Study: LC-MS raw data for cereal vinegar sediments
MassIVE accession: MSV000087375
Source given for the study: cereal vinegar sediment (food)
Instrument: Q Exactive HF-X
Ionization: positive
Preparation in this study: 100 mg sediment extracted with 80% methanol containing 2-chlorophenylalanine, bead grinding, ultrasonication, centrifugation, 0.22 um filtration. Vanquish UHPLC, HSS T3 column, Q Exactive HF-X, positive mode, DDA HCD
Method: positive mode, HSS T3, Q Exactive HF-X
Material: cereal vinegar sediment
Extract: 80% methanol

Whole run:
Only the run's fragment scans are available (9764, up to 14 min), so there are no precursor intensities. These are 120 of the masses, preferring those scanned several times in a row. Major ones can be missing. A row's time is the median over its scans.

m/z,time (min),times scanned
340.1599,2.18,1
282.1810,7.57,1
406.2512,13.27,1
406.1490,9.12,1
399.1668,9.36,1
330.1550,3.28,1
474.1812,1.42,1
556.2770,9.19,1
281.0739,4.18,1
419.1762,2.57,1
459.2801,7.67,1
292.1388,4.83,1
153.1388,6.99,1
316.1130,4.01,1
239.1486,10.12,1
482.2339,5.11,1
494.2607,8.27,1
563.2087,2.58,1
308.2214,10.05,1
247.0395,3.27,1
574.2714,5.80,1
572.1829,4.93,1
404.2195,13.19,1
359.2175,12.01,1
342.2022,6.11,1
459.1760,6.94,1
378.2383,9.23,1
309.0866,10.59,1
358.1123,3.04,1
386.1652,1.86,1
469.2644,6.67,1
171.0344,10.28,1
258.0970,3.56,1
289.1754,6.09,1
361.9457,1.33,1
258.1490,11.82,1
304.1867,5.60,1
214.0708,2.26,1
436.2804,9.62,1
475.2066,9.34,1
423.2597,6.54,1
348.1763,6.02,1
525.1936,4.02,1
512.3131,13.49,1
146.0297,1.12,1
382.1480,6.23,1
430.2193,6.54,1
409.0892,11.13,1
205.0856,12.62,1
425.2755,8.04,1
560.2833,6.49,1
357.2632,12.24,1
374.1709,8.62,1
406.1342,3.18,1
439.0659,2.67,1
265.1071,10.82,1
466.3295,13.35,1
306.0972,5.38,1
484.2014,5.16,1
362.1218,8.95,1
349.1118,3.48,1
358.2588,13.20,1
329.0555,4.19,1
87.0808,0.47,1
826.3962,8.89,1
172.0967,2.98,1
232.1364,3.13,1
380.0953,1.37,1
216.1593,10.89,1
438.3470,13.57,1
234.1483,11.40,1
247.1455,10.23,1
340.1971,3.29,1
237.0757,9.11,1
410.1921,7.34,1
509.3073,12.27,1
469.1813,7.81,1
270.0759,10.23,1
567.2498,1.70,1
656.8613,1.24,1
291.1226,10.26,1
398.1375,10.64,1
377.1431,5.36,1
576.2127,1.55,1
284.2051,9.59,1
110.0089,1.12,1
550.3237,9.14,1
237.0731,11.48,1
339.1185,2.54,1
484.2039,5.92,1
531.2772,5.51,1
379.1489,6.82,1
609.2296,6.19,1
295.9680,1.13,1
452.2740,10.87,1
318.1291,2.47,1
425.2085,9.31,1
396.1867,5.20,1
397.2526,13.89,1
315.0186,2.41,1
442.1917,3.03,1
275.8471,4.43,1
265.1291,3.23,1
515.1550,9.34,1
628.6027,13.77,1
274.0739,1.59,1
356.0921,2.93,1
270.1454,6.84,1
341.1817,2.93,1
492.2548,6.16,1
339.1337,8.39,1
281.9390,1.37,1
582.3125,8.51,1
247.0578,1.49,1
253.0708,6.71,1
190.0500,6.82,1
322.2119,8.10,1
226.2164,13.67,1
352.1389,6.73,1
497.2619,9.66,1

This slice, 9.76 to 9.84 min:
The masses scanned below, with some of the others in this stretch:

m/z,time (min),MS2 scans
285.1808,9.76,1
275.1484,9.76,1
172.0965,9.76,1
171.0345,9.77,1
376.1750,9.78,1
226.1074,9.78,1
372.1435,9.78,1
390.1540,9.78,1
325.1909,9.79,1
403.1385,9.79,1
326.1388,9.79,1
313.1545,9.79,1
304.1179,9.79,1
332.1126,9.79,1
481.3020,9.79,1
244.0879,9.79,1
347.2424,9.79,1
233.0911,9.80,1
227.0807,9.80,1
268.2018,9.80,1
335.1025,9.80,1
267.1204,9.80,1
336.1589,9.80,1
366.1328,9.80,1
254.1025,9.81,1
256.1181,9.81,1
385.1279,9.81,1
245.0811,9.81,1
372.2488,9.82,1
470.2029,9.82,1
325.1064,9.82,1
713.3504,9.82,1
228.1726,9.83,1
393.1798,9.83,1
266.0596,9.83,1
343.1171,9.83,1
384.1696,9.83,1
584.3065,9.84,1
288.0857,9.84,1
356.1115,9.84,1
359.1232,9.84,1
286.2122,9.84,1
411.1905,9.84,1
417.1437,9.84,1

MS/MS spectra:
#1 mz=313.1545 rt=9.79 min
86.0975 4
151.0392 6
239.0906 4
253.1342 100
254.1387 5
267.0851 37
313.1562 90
Likely formula C18H20N2O3 ([M+H]+, ion C18H21N2O3+). Confidence 0.92.
Annotated peaks:
- m/z 313.1562 C18H21N2O3+ precursor
- m/z 253.1342 C16H17N2O+
- m/z 151.0392 C8H7O3+
- m/z 86.0975 C5H12N+

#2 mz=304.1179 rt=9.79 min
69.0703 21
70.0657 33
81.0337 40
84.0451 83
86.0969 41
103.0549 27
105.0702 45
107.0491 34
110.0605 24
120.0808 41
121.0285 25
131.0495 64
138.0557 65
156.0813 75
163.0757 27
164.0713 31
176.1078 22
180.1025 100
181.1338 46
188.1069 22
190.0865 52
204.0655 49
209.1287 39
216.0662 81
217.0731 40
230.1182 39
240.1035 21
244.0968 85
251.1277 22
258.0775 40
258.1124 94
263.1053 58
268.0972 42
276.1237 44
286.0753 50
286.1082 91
Precursor loses H2O to 286.1082, CO to 276.1237, 2 H2O to 268.0972, C2H6O to 258.0775. By mass alone: 156.0813 C11H10N+, 138.0557 C7H8NO2+, 120.0808 C8H10N+, 110.0605 C6H8NO+, 105.0702 C8H9+, 103.0549 C8H7+, 86.0969 C5H12N+, 84.0451 C4H6NO+, 81.0337 C5H5O+, 70.0657 C4H8N+, 69.0703 C5H9+. No formula scored well. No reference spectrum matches.

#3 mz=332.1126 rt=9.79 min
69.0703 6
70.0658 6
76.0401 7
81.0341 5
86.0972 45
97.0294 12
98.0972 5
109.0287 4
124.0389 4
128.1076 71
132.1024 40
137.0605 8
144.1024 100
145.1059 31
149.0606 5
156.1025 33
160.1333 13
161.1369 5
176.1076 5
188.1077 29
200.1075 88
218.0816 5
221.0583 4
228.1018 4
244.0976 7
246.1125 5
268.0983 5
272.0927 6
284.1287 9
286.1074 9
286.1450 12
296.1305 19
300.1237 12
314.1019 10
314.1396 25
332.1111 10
Likely formula C17H17NO6 ([M+H]+, ion C17H18NO6+).

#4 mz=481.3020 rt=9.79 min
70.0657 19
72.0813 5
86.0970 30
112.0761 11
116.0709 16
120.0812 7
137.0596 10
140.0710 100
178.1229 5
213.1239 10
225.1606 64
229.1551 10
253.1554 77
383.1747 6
Likely formula C24H40N4O6 ([M+H]+, ion C24H41N4O6+). Confidence 0.95. Likely class: Polypeptides.
Annotated peaks:
- m/z 253.1554 C13H21N2O3+
- m/z 229.1551 C11H21N2O3+
- m/z 225.1606 C12H21N2O2+
- m/z 213.1239 C10H17N2O3+
- m/z 178.1229 C11H16NO+
- m/z 140.0710 C7H10NO2+
- m/z 137.0596 C8H9O2+
- m/z 120.0812 C8H10N+
- m/z 116.0709 C5H10NO2+
- m/z 112.0761 C6H10NO+
- m/z 86.0970 C5H12N+
- m/z 72.0813 C4H10N+
- m/z 70.0657 C4H8N+

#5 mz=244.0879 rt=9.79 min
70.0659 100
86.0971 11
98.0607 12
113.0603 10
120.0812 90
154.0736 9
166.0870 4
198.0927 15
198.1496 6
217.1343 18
Candidate ion formulas, none certain: C15H15ClN+ 0.13. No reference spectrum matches.

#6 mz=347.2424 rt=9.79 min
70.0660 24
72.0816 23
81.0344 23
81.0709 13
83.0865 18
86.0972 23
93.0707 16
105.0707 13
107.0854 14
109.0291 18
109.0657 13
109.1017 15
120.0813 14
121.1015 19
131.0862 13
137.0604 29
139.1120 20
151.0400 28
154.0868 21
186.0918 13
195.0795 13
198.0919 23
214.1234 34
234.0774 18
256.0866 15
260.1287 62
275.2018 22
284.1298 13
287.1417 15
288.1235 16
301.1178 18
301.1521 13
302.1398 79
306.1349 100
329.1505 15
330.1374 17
By mass alone: 154.0868 C8H12NO2+, 139.1120 C9H15O+, 131.0862 C10H11+, 121.1015 C9H13+, 120.0813 C8H10N+, 109.1017 C8H13+, 109.0657 C7H9O+, 109.0291 C6H5O2+, 105.0707 C8H9+, 93.0707 C7H9+, 86.0972 C5H12N+, 83.0865 C6H11+, 81.0344 C5H5O+, 72.0816 C4H10N+. No formula scored well. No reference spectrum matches.

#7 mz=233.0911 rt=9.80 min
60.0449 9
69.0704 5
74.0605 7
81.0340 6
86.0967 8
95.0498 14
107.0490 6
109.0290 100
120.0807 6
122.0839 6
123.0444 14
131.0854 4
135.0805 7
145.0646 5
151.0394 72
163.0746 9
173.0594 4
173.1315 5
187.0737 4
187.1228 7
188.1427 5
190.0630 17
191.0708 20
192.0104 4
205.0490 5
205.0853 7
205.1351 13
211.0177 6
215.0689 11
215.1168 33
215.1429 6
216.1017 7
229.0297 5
By mass alone: 123.0444 C7H7O2+, 109.0290 C6H5O2+, 95.0498 C6H7O+, 86.0967 C5H12N+, 81.0340 C5H5O+, 74.0605 C3H8NO+, 60.0449 C2H6NO+. No formula scored well. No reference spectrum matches.

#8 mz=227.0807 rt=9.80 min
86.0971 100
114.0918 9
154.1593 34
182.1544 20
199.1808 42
Ion formula probably C13H11N2O2+. May be an in-source fragment. Much of the strong signal is not assigned to this ion.

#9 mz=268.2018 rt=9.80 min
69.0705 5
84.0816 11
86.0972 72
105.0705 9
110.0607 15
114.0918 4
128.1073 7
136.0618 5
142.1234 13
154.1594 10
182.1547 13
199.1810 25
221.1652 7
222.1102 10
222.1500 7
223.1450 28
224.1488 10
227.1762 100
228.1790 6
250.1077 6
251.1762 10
Composition C14H26N3O2+; not identified further. Confidence 0.96.
Annotated peaks:
- m/z 251.1762 C14H23N2O2+
- m/z 227.1762 C12H23N2O2+
- m/z 223.1450 C12H19N2O2+
- m/z 222.1500 C13H20NO2+
- m/z 221.1652 C13H21N2O+
- m/z 199.1810 C11H23N2O+
- m/z 182.1547 C11H20NO+
- m/z 154.1594 C10H20N+
- m/z 142.1234 C8H16NO+
- m/z 128.1073 C7H14NO+
- m/z 114.0918 C6H12NO+
- m/z 110.0607 C6H8NO+
- m/z 105.0705 C8H9+
- m/z 86.0972 C5H12N+
- m/z 84.0816 C5H10N+
- m/z 69.0705 C5H9+

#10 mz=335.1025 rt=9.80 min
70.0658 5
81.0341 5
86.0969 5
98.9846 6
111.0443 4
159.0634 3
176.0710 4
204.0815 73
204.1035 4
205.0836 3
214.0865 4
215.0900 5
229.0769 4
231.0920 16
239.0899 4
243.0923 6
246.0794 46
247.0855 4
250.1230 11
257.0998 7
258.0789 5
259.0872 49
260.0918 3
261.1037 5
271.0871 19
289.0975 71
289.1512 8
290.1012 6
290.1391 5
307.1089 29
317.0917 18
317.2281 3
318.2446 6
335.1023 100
Likely formula C19H14N2O4 ([M+H]+, ion C19H15N2O4+). Confidence 0.72.
Annotated peaks:
- m/z 335.1023 C19H15N2O4+ precursor
- m/z 307.1089 C18H15N2O3+
- m/z 289.0975 C18H13N2O2+
- m/z 271.0871 C18H11N2O+
- m/z 261.1037 C17H13N2O+
- m/z 259.0872 C17H11N2O+
- m/z 246.0794 C16H10N2O+•
- m/z 243.0923 C17H11N2+
- m/z 231.0920 C16H11N2+
- m/z 229.0769 C16H9N2+
- m/z 214.0865 C13H12NO2+
- m/z 204.0815 C15H10N+
- m/z 176.0710 C10H10NO2+
- m/z 111.0443 C6H7O2+
- m/z 81.0341 C5H5O+

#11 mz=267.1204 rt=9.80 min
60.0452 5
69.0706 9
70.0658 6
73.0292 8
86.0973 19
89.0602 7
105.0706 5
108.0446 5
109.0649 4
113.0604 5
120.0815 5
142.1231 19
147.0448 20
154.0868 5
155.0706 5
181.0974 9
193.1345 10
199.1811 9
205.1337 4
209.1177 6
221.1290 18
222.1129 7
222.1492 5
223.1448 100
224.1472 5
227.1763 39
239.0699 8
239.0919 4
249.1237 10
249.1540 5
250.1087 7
By mass alone: 89.0602 C4H9O2+, 73.0292 C3H5O2+, 70.0658 C4H8N+, 69.0706 C5H9+, 60.0452 C2H6NO+. No formula scored well. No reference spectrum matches.

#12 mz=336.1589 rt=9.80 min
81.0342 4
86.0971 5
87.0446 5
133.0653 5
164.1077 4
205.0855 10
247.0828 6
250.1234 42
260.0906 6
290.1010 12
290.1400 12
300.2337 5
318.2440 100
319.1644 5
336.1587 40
By mass alone: 87.0446 C4H7O2+, 86.0971 C5H12N+. No formula scored well. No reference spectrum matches.

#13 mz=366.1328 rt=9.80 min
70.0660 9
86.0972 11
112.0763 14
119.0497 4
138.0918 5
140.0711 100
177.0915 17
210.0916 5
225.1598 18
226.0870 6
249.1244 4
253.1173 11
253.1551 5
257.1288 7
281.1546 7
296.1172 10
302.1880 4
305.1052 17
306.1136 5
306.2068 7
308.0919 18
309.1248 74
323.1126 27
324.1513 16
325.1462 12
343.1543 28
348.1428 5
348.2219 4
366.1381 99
Likely metal adduct ion. Confidence 0.53.

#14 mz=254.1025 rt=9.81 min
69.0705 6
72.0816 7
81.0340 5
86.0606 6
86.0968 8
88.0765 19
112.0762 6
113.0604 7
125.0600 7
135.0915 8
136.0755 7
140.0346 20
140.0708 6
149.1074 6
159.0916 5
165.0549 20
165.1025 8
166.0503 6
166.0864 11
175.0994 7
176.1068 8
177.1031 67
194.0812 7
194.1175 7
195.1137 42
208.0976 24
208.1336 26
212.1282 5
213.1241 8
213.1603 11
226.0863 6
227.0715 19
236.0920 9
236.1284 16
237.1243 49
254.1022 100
Composition C12H16NO5+; not identified further. This ion alone may not settle the call.

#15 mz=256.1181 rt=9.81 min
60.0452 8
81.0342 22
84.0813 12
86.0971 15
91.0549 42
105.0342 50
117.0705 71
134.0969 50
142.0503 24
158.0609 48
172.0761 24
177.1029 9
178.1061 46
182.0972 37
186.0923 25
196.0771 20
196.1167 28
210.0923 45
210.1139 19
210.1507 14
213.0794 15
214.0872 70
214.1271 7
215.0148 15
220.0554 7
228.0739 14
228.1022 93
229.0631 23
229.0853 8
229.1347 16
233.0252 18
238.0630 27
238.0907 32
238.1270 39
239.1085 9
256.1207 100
Ion formula probably C12H18NO5+. This ion alone may not settle the call.

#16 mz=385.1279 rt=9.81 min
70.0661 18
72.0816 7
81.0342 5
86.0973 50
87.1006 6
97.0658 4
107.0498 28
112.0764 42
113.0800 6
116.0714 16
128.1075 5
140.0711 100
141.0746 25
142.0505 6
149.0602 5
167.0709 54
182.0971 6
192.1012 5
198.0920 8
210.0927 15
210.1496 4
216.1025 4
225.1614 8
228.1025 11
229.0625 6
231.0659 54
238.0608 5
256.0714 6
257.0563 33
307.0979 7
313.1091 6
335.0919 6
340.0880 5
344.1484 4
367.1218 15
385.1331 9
By mass alone: 142.0505 C6H8NO3+, 140.0711 C7H10NO2+, 116.0714 C5H10NO2+, 112.0764 C6H10NO+, 107.0498 C7H7O+, 86.0973 C5H12N+, 81.0342 C5H5O+, 72.0816 C4H10N+. No formula scored well. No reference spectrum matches.

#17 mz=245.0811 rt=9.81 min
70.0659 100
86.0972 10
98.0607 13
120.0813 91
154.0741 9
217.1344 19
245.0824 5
By mass alone: 98.0607 C5H8NO+, 86.0972 C5H12N+, 70.0659 C4H8N+. No formula scored well. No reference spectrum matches.

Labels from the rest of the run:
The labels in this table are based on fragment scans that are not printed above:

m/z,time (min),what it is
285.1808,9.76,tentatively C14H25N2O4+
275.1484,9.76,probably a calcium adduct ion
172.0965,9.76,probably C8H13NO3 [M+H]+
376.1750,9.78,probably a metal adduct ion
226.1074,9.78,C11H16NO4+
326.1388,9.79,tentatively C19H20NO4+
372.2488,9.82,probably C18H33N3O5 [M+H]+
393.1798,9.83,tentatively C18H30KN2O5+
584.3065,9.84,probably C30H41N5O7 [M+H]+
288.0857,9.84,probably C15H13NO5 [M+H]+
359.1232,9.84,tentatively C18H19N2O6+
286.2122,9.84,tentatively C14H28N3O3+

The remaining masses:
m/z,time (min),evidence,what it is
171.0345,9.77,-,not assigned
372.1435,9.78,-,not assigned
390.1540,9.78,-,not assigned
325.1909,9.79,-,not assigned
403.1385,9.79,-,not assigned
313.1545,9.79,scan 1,probably C18H20N2O3 [M+H]+
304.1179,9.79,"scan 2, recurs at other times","not assigned (perhaps background, or a peak's tail)"
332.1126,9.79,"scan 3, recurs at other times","probably C17H17NO6 [M+H]+ (perhaps background, or a peak's tail)"
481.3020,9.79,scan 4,probably C24H40N4O6 [M+H]+
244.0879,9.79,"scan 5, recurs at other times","not assigned (perhaps background, or a peak's tail)"
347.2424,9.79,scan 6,not assigned
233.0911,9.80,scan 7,not assigned
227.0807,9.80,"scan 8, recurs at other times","tentatively C13H11N2O2+ (the spectrum may be mixed) (perhaps background, or a peak's tail)"
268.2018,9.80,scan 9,C14H26N3O2+
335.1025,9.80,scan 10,probably C19H14N2O4 [M+H]+
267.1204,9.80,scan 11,not assigned
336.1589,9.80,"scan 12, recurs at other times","not assigned (perhaps background, or a peak's tail)"
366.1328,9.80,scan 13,probably a metal adduct ion
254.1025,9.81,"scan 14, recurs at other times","probably C12H16NO5+ (perhaps background, or a peak's tail)"
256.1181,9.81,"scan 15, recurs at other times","tentatively C12H18NO5+ (perhaps background, or a peak's tail)"
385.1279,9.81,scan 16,not assigned
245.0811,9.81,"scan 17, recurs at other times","not assigned (perhaps background, or a peak's tail)"
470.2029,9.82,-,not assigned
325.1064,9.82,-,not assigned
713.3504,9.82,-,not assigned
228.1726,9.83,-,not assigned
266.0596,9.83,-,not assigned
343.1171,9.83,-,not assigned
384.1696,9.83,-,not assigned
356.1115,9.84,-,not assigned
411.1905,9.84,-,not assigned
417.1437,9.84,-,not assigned